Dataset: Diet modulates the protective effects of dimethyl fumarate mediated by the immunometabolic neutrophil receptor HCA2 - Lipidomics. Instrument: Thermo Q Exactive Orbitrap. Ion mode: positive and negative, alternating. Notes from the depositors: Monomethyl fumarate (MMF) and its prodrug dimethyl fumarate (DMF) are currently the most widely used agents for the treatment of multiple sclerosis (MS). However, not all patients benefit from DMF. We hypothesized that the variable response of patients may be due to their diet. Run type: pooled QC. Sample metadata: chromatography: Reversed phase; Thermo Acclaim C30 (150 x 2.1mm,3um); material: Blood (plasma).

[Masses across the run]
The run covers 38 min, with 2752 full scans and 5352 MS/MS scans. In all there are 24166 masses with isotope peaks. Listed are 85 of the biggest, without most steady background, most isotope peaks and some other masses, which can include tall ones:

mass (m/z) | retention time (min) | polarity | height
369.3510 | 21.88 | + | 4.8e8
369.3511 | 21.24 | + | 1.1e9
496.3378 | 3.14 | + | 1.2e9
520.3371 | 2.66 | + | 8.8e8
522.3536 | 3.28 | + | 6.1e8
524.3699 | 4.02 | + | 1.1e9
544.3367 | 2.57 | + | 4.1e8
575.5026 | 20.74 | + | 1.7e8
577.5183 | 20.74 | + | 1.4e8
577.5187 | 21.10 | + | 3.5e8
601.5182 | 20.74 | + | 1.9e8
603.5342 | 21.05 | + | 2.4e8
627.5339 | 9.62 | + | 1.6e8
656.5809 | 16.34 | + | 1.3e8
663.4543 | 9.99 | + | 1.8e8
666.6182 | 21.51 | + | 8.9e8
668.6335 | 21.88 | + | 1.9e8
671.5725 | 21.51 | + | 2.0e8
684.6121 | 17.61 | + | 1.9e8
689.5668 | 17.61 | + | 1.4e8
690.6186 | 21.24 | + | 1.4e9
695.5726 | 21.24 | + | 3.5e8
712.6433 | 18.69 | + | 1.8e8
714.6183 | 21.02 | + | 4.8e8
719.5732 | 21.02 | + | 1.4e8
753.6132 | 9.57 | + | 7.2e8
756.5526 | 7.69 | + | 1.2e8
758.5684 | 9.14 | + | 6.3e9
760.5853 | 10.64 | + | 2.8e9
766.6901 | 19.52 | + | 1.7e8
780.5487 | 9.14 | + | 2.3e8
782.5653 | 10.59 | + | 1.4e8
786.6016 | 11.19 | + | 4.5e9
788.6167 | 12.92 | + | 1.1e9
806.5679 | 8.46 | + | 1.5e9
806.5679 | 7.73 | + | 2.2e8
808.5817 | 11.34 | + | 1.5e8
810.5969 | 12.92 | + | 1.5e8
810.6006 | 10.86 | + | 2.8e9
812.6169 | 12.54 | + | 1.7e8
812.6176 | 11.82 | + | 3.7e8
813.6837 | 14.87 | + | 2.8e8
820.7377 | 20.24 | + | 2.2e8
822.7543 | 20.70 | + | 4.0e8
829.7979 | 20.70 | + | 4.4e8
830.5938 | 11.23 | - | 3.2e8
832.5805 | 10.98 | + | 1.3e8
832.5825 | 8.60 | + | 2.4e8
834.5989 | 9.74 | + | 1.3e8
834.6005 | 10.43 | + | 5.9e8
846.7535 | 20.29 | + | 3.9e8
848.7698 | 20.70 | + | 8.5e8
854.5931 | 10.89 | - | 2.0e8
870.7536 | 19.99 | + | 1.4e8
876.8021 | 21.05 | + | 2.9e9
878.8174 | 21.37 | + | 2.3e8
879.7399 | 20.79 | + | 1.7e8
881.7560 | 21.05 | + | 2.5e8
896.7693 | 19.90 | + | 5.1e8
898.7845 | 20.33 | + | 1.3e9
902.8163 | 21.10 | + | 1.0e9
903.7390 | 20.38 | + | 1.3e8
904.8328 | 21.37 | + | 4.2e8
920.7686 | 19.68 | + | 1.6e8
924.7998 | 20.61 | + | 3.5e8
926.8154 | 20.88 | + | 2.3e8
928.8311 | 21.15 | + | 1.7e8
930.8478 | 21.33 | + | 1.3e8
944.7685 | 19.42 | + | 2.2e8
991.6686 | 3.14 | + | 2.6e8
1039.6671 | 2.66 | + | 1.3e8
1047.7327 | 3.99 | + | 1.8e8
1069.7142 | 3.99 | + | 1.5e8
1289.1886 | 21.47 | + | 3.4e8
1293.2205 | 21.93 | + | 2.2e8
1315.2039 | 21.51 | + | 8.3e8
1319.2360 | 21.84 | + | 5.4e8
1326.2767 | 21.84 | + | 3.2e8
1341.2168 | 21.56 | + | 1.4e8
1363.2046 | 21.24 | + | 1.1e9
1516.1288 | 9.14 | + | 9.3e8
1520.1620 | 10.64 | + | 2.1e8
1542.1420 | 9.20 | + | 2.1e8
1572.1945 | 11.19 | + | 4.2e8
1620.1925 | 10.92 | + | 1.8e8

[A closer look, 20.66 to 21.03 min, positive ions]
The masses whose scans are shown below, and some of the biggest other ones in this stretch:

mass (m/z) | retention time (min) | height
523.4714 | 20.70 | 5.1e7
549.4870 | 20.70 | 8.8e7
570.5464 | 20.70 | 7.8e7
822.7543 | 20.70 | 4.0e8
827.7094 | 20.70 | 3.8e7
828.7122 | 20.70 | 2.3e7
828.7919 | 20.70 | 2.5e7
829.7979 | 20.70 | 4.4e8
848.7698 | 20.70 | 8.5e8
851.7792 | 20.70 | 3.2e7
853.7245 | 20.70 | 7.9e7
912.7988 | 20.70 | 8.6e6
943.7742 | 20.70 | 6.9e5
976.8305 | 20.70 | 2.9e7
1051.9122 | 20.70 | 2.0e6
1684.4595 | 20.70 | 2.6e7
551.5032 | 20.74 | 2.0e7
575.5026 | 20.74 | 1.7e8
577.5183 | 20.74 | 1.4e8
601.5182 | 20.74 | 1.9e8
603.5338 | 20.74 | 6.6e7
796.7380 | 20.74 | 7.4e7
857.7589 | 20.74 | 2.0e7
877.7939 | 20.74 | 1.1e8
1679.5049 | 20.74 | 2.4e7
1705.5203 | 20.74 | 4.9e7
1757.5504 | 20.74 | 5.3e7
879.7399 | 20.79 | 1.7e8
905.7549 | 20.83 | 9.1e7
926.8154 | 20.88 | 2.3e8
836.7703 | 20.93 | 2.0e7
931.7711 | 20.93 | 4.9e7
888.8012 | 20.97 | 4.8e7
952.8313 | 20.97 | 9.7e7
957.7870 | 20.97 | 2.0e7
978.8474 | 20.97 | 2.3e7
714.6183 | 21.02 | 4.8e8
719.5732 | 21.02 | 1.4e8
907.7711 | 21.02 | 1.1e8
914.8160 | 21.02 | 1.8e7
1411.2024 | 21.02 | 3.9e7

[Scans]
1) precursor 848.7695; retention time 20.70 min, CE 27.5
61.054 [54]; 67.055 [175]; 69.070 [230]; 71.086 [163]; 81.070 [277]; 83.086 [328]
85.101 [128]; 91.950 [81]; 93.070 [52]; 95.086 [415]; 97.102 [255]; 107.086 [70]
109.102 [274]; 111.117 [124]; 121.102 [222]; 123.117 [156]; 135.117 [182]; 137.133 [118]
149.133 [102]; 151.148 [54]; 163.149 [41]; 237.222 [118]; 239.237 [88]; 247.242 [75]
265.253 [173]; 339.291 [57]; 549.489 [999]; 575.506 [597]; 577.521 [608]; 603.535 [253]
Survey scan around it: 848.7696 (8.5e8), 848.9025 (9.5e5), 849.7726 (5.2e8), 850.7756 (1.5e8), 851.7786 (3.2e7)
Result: triacylglycerol; TG 50:2; C53H98O6; [M+NH4]+. Only the total of carbons and double bonds is known.
Fragment ions: 67.055 = C5H7+ | 69.070 = C5H9+ | 71.086 = C5H11+ | 81.070 = C6H9+ | 83.086 = C6H11+ | 85.101 = C6H13+ | 93.070 = C7H9+ | 95.086 = C7H11+ | 97.102 = C7H13+ | 107.086 = C8H11+ | 109.102 = C8H13+ | 111.117 = C8H15+ | 121.102 = C9H13+ | 123.117 = C9H15+ | 135.117 = C10H15+ | 137.133 = C10H17+ | 149.133 = C11H17+ | 151.148 = C11H19+ | 163.149 = C12H19+ | 237.222 = C16H29O+ | 239.237 = C16H31O+ | 247.242 = C18H31+ | 265.253 = C18H33O+ | 339.291 = C21H39O3+ | 549.489 = C35H65O4+ | 575.506 = C37H67O4+ | 577.521 = C37H69O4+ | 603.535 = C39H71O4+

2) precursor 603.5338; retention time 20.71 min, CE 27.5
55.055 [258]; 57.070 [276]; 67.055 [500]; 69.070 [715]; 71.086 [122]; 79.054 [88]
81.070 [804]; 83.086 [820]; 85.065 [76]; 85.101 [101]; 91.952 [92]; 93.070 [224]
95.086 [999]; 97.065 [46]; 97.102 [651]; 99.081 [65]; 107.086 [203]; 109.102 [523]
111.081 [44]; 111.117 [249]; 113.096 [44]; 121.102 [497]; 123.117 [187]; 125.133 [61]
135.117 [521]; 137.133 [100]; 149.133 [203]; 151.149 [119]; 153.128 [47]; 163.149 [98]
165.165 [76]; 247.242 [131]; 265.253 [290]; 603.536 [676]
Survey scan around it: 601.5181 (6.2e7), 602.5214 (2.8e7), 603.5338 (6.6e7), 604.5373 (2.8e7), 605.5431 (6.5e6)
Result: Elutes with scan 1, which has this ion among its fragments, so it may be a piece broken off in the ion source. Going by this scan only: Ion formula C39H71O4+; adduct and structure open. (p = 1.00). Likely class: Glycerolipids.
Fragment ions: 55.055 = C4H7+ | 57.070 = C4H9+ | 67.055 = C5H7+ | 69.070 = C5H9+ | 71.086 = C5H11+ | 79.054 = C6H7+ | 81.070 = C6H9+ | 83.086 = C6H11+ | 85.065 = C5H9O+ | 85.101 = C6H13+ | 93.070 = C7H9+ | 95.086 = C7H11+ | 97.065 = C6H9O+ | 97.102 = C7H13+ | 99.081 = C6H11O+ | 107.086 = C8H11+ | 109.102 = C8H13+ | 111.081 = C7H11O+ | 111.117 = C8H15+ | 113.096 = C7H13O+ | 121.102 = C9H13+ | 123.117 = C9H15+ | 125.133 = C9H17+ | 135.117 = C10H15+ | 137.133 = C10H17+ | 149.133 = C11H17+ | 151.149 = C11H19+ | 153.128 = C10H17O+ | 163.149 = C12H19+ | 165.165 = C12H21+ | 247.242 = C18H31+ | 265.253 = C18H33O+ | 603.536 = precursor

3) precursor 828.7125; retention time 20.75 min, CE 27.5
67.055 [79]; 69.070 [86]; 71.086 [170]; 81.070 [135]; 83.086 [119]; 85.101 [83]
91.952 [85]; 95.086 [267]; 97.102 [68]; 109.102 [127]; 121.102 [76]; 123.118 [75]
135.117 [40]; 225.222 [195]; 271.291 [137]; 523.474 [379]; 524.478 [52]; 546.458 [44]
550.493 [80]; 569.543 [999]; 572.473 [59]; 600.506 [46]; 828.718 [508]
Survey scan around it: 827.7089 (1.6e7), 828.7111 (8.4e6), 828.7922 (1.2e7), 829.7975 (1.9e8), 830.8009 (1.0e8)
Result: Best ion formula, uncertain: C51H96NaO6+. (p = 0.84) Likely class: Glycerolipids. The selected precursor is its M+1 isotope peak. The spectrum may be mixed.

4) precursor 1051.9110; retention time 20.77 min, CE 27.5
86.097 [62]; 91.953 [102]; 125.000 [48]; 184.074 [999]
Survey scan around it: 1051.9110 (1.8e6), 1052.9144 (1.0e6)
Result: Likely formula C63H120NO7P ([M+NH4]+, ion C63H124N2O7P+). (p = 0.71).
Fragment ions: 86.097 = C5H12N+ | 125.000 = C2H6O4P+ | 184.074 = C5H15NO4P+
Chance of each structure for C63H123N2O7P [M+H]+: CCCCCCCCC=CCCCCCCCCCCCCCC(=O)OC(C=CCCCCCCCCCCCCC)C(COP(=O)([O-])OCC[N+](C)(C)C)NC(=O)CCCCCCCCCCCCCCC (6%) | CCCCCCCCC=CCCCCCCCCCCCC(=O)OC(C=CCCCCCCCCCCCCC)C(COP(=O)([O-])OCC[N+](C)(C)C)NC(=O)CCCCCCCCCCCCCCCCC (4%) | something else (90%)

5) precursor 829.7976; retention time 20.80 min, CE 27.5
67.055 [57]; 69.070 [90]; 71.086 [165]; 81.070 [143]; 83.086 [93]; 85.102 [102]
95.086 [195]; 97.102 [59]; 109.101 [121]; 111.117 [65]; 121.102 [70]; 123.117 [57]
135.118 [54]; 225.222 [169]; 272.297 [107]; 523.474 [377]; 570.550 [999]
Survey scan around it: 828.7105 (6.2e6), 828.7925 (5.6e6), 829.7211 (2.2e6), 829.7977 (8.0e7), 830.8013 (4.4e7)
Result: Small ions: 135.118 C10H15+, 123.117 C9H15+, 121.102 C9H13+, 111.117 C8H15+, 109.101 C8H13+, 97.102 C7H13+, 95.086 C7H11+, 85.102 C6H13+, 83.086 C6H11+, 81.070 C6H9+, 71.086 C5H11+, 69.070 C5H9+, 67.055 C5H7+.

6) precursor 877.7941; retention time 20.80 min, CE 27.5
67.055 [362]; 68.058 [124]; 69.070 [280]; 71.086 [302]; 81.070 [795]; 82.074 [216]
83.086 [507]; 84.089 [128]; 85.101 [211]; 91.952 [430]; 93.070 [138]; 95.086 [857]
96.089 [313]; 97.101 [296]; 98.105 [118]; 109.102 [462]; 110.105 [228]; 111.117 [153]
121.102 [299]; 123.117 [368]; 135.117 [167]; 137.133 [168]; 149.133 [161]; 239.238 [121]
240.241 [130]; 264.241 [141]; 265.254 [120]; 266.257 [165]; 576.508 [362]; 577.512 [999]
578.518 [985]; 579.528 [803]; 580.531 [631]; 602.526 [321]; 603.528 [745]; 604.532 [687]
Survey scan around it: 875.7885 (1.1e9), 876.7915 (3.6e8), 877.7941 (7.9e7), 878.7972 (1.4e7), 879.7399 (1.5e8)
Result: Best ion formula, uncertain: C54H105N2O6+. This ion alone may not settle the call. (p = 0.60).
Fragment ions: 67.055 = C5H7+ | 69.070 = C5H9+ | 71.086 = C5H11+ | 81.070 = C6H9+ | 83.086 = C6H11+ | 85.101 = C6H13+ | 93.070 = C7H9+ | 95.086 = C7H11+ | 97.101 = C7H13+ | 109.102 = C8H13+ | 111.117 = C8H15+ | 121.102 = C9H13+ | 123.117 = C9H15+ | 135.117 = C10H15+ | 137.133 = C10H17+ | 149.133 = C11H17+ | 239.238 = C16H31O+ | 265.254 = C18H33O+ | 577.512 = C32H69N2O6+ | 578.518 = C36H68NO4+ | 580.531 = C36H70NO4+ | 604.532 = C38H70NO4+

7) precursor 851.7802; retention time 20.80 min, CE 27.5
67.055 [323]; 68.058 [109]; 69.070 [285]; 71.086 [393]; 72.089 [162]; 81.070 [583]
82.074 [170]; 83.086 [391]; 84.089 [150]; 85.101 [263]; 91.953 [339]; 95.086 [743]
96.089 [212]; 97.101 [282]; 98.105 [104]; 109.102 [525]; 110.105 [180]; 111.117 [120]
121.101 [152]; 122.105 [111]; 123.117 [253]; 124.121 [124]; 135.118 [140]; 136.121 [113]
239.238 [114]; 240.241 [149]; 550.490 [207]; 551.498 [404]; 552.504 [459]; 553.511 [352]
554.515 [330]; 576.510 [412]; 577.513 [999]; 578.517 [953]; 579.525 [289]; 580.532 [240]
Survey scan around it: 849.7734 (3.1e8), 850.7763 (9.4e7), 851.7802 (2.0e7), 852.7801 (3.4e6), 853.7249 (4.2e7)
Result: Best ion formula, uncertain: C52H103N2O6+. This ion alone may not settle the call. (p = 0.65).
Fragment ions: 67.055 = C5H7+ | 69.070 = C5H9+ | 71.086 = C5H11+ | 81.070 = C6H9+ | 83.086 = C6H11+ | 85.101 = C6H13+ | 95.086 = C7H11+ | 97.101 = C7H13+ | 109.102 = C8H13+ | 111.117 = C8H15+ | 121.101 = C9H13+ | 123.117 = C9H15+ | 135.118 = C10H15+ | 239.238 = C16H31O+ | 552.504 = C34H66NO4+ | 554.515 = C34H68NO4+ | 577.513 = C32H69N2O6+ | 578.517 = C36H68NO4+ | 580.532 = C36H70NO4+

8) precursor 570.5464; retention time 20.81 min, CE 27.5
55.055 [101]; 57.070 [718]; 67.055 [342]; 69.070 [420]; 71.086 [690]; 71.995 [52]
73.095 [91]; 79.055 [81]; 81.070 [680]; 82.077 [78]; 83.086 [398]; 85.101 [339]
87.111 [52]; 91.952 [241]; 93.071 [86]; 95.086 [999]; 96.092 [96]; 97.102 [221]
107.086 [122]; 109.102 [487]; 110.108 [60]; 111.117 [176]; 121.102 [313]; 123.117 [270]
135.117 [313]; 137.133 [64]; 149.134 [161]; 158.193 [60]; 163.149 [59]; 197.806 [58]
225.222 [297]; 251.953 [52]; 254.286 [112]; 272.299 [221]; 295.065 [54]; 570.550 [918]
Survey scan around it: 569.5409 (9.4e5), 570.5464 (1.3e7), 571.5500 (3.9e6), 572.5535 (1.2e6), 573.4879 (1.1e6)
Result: Formula candidates: C35H72NO4+, score 0.74. If C35H72NO4+: assigned product ions: 254.286 C17H36N+, 225.222 C15H29O+, 163.149 C12H19+, 149.134 C11H17+, 137.133 C10H17+, 135.117 C10H15+, 123.117 C9H15+, 121.102 C9H13+, 111.117 C8H15+, 109.102 C8H13+, 107.086 C8H11+, 97.102 C7H13+, 95.086 C7H11+, 93.071 C7H9+, 85.101 C6H13+, 83.086 C6H11+, 81.070 C6H9+, 79.055 C6H7+, 71.086 C5H11+, 69.070 C5H9+, 67.055 C5H7+, 57.070 C4H9+, 55.055 C4H7+.

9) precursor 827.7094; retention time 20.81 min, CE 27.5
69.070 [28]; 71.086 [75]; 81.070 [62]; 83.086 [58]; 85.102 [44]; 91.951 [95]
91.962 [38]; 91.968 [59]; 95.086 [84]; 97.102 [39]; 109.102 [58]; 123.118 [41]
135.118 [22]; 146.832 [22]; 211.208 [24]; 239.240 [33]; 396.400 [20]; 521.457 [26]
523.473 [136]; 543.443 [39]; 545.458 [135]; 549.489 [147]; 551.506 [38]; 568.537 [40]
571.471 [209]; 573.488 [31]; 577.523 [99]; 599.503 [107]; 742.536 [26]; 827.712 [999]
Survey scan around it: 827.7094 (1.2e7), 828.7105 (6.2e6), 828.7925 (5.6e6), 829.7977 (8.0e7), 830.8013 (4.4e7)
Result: Likely formula C51H96O6 ([M+Na]+, ion C51H96NaO6+). (p = 0.93). Likely class: Glycerolipids.
Fragment ions: 69.070 = C5H9+ | 71.086 = C5H11+ | 81.070 = C6H9+ | 83.086 = C6H11+ | 85.102 = C6H13+ | 95.086 = C7H11+ | 97.102 = C7H13+ | 109.102 = C8H13+ | 123.118 = C9H15+ | 135.118 = C10H15+ | 211.208 = C14H27O+ | 543.443 = C33H60NaO4+ | 571.471 = C35H64NaO4+ | 599.503 = C37H68NaO4+ | 827.712 = precursor

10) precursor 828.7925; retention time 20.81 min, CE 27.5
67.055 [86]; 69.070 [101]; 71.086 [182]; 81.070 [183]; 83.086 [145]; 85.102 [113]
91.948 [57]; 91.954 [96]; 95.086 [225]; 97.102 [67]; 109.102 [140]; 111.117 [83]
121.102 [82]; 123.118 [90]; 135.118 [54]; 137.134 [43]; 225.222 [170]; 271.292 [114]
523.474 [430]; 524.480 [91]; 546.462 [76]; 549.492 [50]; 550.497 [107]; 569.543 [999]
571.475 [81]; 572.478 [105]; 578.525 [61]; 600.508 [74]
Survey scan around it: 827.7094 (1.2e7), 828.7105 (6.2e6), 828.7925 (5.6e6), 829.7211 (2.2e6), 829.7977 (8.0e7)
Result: Small ions: 135.118 C10H15+, 123.118 C9H15+, 121.102 C9H13+, 111.117 C8H15+, 109.102 C8H13+, 97.102 C7H13+, 95.086 C7H11+, 85.102 C6H13+, 83.086 C6H11+, 81.070 C6H9+, 71.086 C5H11+, 69.070 C5H9+, 67.055 C5H7+. The spectrum may be mixed.

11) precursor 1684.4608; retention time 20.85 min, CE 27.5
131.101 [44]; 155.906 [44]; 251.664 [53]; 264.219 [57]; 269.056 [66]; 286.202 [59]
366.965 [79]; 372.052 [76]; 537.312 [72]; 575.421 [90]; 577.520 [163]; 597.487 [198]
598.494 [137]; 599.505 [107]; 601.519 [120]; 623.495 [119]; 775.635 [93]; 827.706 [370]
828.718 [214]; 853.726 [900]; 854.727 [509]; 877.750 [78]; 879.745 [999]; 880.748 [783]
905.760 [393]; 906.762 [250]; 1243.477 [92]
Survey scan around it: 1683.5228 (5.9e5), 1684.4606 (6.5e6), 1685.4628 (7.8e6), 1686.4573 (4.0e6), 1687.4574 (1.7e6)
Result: Appears at about the same time as scan 1, and together they fit one molecule, C53H98O6, as [M+NH4]+ there and [2M+Na]+ here. The ion is then C106H196NaO12+.

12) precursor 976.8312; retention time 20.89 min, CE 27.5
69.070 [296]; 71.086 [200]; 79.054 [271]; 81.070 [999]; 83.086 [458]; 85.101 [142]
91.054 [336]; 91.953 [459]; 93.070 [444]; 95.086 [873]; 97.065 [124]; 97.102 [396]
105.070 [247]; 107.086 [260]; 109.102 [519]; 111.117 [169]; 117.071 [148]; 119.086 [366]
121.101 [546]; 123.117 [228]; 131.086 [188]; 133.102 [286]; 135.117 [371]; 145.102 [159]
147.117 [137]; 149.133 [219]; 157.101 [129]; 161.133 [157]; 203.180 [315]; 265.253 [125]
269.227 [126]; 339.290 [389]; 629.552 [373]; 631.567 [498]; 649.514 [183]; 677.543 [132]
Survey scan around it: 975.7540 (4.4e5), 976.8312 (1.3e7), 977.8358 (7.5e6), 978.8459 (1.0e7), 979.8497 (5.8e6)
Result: Likely formula C63H106O6 ([M+NH4]+, ion C63H110NO6+). (p = 0.93).
Fragment ions: 69.070 = C5H9+ | 71.086 = C5H11+ | 79.054 = C6H7+ | 81.070 = C6H9+ | 83.086 = C6H11+ | 85.101 = C6H13+ | 91.054 = C7H7+ | 93.070 = C7H9+ | 95.086 = C7H11+ | 97.065 = C6H9O+ | 97.102 = C7H13+ | 105.070 = C8H9+ | 107.086 = C8H11+ | 109.102 = C8H13+ | 111.117 = C8H15+ | 117.071 = C9H9+ | 119.086 = C9H11+ | 121.101 = C9H13+ | 123.117 = C9H15+ | 131.086 = C10H11+ | 133.102 = C10H13+ | 135.117 = C10H15+ | 145.102 = C11H13+ | 147.117 = C11H15+ | 149.133 = C11H17+ | 157.101 = C12H13+ | 161.133 = C12H17+ | 203.180 = C15H23+ | 265.253 = C18H33O+ | 269.227 = C20H29+ | 339.290 = C21H39O3+ | 629.552 = C41H73O4+ | 631.567 = C41H75O4+

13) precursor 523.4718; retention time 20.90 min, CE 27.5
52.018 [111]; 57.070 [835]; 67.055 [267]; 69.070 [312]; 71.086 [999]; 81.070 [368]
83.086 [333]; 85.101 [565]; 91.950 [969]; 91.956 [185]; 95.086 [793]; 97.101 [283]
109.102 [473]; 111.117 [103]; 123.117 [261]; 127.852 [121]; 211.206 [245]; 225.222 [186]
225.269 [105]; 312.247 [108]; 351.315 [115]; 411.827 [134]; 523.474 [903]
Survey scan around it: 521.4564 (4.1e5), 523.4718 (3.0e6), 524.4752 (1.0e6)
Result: Elutes with scan 9, which has this ion among its fragments, so it may be a piece formed before the scan. From this scan alone: Best ion formula, uncertain: C33H63O4+.
Fragment ions: 57.070 = C4H9+ | 67.055 = C5H7+ | 69.070 = C5H9+ | 71.086 = C5H11+ | 81.070 = C6H9+ | 83.086 = C6H11+ | 85.101 = C6H13+ | 95.086 = C7H11+ | 97.101 = C7H13+ | 109.102 = C8H13+ | 111.117 = C8H15+ | 123.117 = C9H15+ | 211.206 = C14H27O+ | 225.222 = C15H29O+ | 523.474 = precursor

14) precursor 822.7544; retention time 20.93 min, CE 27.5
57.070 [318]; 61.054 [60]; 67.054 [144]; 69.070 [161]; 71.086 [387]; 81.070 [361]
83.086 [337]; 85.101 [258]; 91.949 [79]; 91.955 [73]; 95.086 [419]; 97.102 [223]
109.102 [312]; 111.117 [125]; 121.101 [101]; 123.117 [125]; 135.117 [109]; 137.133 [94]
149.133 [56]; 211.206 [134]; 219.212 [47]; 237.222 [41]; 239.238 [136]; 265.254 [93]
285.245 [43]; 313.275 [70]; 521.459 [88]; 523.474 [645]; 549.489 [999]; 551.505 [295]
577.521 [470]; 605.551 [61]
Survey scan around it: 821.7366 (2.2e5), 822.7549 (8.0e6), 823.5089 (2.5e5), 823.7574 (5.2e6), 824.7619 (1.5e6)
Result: Comes out with scan 9, and the two masses fit one molecule, C51H96O6, as [M+Na]+ there and [M+NH4]+ here. Level 3: TG 48:1 | C51H96O6 | [M+NH4]+.
Fragment ions: 57.070 = C4H9+ | 67.054 = C5H7+ | 69.070 = C5H9+ | 71.086 = C5H11+ | 81.070 = C6H9+ | 83.086 = C6H11+ | 85.101 = C6H13+ | 95.086 = C7H11+ | 97.102 = C7H13+ | 109.102 = C8H13+ | 111.117 = C8H15+ | 121.101 = C9H13+ | 123.117 = C9H15+ | 135.117 = C10H15+ | 137.133 = C10H17+ | 149.133 = C11H17+ | 211.206 = C14H27O+ | 219.212 = C16H27+ | 237.222 = C16H29O+ | 239.238 = C16H31O+ | 265.254 = C18H33O+ | 285.245 = C17H33O3+ | 313.275 = C19H37O3+ | 521.459 = C33H61O4+ | 523.474 = C33H63O4+ | 549.489 = C35H65O4+ | 551.505 = C35H67O4+ | 577.521 = C37H69O4+ | 605.551 = C39H73O4+

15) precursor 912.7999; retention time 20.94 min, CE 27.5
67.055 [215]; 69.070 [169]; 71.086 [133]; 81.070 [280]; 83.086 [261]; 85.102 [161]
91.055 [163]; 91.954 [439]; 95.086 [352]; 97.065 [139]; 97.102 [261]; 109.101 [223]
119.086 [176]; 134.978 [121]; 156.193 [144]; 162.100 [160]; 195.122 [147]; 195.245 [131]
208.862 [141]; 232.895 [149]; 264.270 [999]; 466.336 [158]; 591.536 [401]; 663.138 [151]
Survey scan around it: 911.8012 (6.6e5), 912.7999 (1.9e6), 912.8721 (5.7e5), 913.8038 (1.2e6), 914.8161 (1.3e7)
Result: Ion formula C58H106NO6+; adduct and structure open. (p = 0.96). Likely class: Glycerolipids.
Fragment ions: 67.055 = C5H7+ | 69.070 = C5H9+ | 71.086 = C5H11+ | 81.070 = C6H9+ | 83.086 = C6H11+ | 85.102 = C6H13+ | 91.055 = C7H7+ | 95.086 = C7H11+ | 97.065 = C6H9O+ | 97.102 = C7H13+ | 109.101 = C8H13+ | 119.086 = C9H11+ | 195.122 = C8H19O5+ | 264.270 = C18H34N+ | 466.336 = C30H44NO3+ | 591.536 = C38H71O4+

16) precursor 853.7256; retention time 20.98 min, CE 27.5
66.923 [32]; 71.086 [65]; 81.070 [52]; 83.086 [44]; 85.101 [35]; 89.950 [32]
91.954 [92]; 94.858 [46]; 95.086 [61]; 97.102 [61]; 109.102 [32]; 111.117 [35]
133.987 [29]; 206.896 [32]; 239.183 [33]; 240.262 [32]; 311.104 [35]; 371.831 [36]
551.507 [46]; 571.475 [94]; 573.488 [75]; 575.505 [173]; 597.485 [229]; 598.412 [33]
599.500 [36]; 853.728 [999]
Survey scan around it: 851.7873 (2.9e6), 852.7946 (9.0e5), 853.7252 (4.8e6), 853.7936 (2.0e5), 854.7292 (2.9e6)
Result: This mass peaks at the same time as that of scan 1, and the two masses fit one molecule, C53H98O6, as [M+NH4]+ there and [M+Na]+ here. That would make the ion C53H98NaO6+.
Fragment ions: 71.086 = C5H11+ | 81.070 = C6H9+ | 83.086 = C6H11+ | 85.101 = C6H13+ | 95.086 = C7H11+ | 97.102 = C7H13+ | 109.102 = C8H13+ | 111.117 = C8H15+ | 597.485 = C37H66NaO4+ | 853.728 = precursor

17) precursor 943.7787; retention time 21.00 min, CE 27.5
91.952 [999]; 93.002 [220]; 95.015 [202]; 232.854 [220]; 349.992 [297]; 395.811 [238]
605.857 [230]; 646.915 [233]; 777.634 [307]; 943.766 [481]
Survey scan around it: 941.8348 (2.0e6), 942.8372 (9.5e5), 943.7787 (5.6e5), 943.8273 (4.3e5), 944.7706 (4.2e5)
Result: Ion formula C60H104NaO6+; adduct and structure open. This ion alone may not settle the call. Much of the strong signal is not assigned to this ion.

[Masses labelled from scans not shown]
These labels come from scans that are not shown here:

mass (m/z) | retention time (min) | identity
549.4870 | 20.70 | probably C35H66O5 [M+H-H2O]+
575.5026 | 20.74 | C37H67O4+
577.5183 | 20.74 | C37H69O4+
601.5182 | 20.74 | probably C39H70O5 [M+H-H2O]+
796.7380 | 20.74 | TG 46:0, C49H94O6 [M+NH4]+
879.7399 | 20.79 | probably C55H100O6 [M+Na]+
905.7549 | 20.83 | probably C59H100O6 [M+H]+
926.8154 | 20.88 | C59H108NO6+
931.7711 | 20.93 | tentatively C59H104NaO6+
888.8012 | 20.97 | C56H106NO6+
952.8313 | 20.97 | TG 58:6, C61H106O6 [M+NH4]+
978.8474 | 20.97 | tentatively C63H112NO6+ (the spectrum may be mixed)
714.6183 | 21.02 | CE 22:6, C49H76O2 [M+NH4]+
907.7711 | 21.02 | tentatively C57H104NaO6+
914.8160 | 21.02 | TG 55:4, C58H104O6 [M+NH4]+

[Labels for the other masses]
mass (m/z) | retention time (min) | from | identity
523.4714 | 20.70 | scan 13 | tentatively C33H63O4+
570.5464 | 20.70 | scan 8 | not assigned
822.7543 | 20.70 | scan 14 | TG 48:1, C51H96O6 [M+NH4]+
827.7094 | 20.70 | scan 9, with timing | probably [M+Na]+ of the molecule that gives 822.7543 (TG 48:1)
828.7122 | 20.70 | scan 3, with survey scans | probably an isotope peak of 827.7094
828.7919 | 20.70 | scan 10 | not assigned
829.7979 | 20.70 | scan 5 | not assigned
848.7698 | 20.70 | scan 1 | TG 50:2, C53H98O6 [M+NH4]+
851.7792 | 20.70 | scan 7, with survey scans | probably an isotope peak of 848.7698, and not the ion that its scan alone suggests
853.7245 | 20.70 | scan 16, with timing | probably [M+Na]+ of the molecule that gives 848.7698 (TG 50:2)
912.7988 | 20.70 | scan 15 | C58H106NO6+
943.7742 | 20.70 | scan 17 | probably C60H104NaO6+ (the spectrum may be mixed)
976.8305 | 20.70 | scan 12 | probably C63H106O6 [M+NH4]+
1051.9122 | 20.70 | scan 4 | probably C63H120NO7P [M+NH4]+
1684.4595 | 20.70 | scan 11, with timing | probably [2M+Na]+ of the molecule that gives 848.7698 (TG 50:2)
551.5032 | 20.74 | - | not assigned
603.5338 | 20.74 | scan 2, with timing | C39H71O4+, probably an in-source fragment of the molecule that gives 848.7698 (TG 50:2)
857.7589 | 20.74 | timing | probably [M+H]+ of the molecule that gives 879.7399 (C55H100O6)
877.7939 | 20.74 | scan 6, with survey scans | probably an isotope peak of 874.7856, and not the ion that its scan alone suggests
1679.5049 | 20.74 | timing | probably [2M+NH4]+ of the molecule that gives 848.7698 (TG 50:2)
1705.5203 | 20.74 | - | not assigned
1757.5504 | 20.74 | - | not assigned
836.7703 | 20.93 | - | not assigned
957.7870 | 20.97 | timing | probably [M+Na]+ of the molecule that gives 952.8313 (TG 58:6)
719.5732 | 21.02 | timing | probably [M+Na]+ of the molecule that gives 714.6183 (CE 22:6)
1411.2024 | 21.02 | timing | probably [2M+NH4]+ of the molecule that gives 714.6183 (CE 22:6)

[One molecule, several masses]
- At 20.70 min, 5 masses probably come from one molecule, TG 50:2 (C53H98O6): 848.7698 [M+NH4]+, 853.7245 [M+Na]+, 1684.4595 [2M+Na]+, 1679.5049 [2M+NH4]+ and 603.5338 fragment.
- At 20.70 min, 2 masses probably come from one molecule, TG 48:1 (C51H96O6): 822.7543 [M+NH4]+ and 827.7094 [M+Na]+.
- At 20.79 min, 2 masses probably come from one molecule, C55H100O6: 879.7399 [M+Na]+ and 857.7589 [M+H]+.
- At 20.97 min, 2 masses probably come from one molecule, TG 58:6 (C61H106O6): 952.8313 [M+NH4]+ and 957.7870 [M+Na]+.
- At 21.02 min, 3 masses probably come from one molecule, CE 22:6 (C49H76O2): 714.6183 [M+NH4]+, 719.5732 [M+Na]+ and 1411.2024 [2M+NH4]+.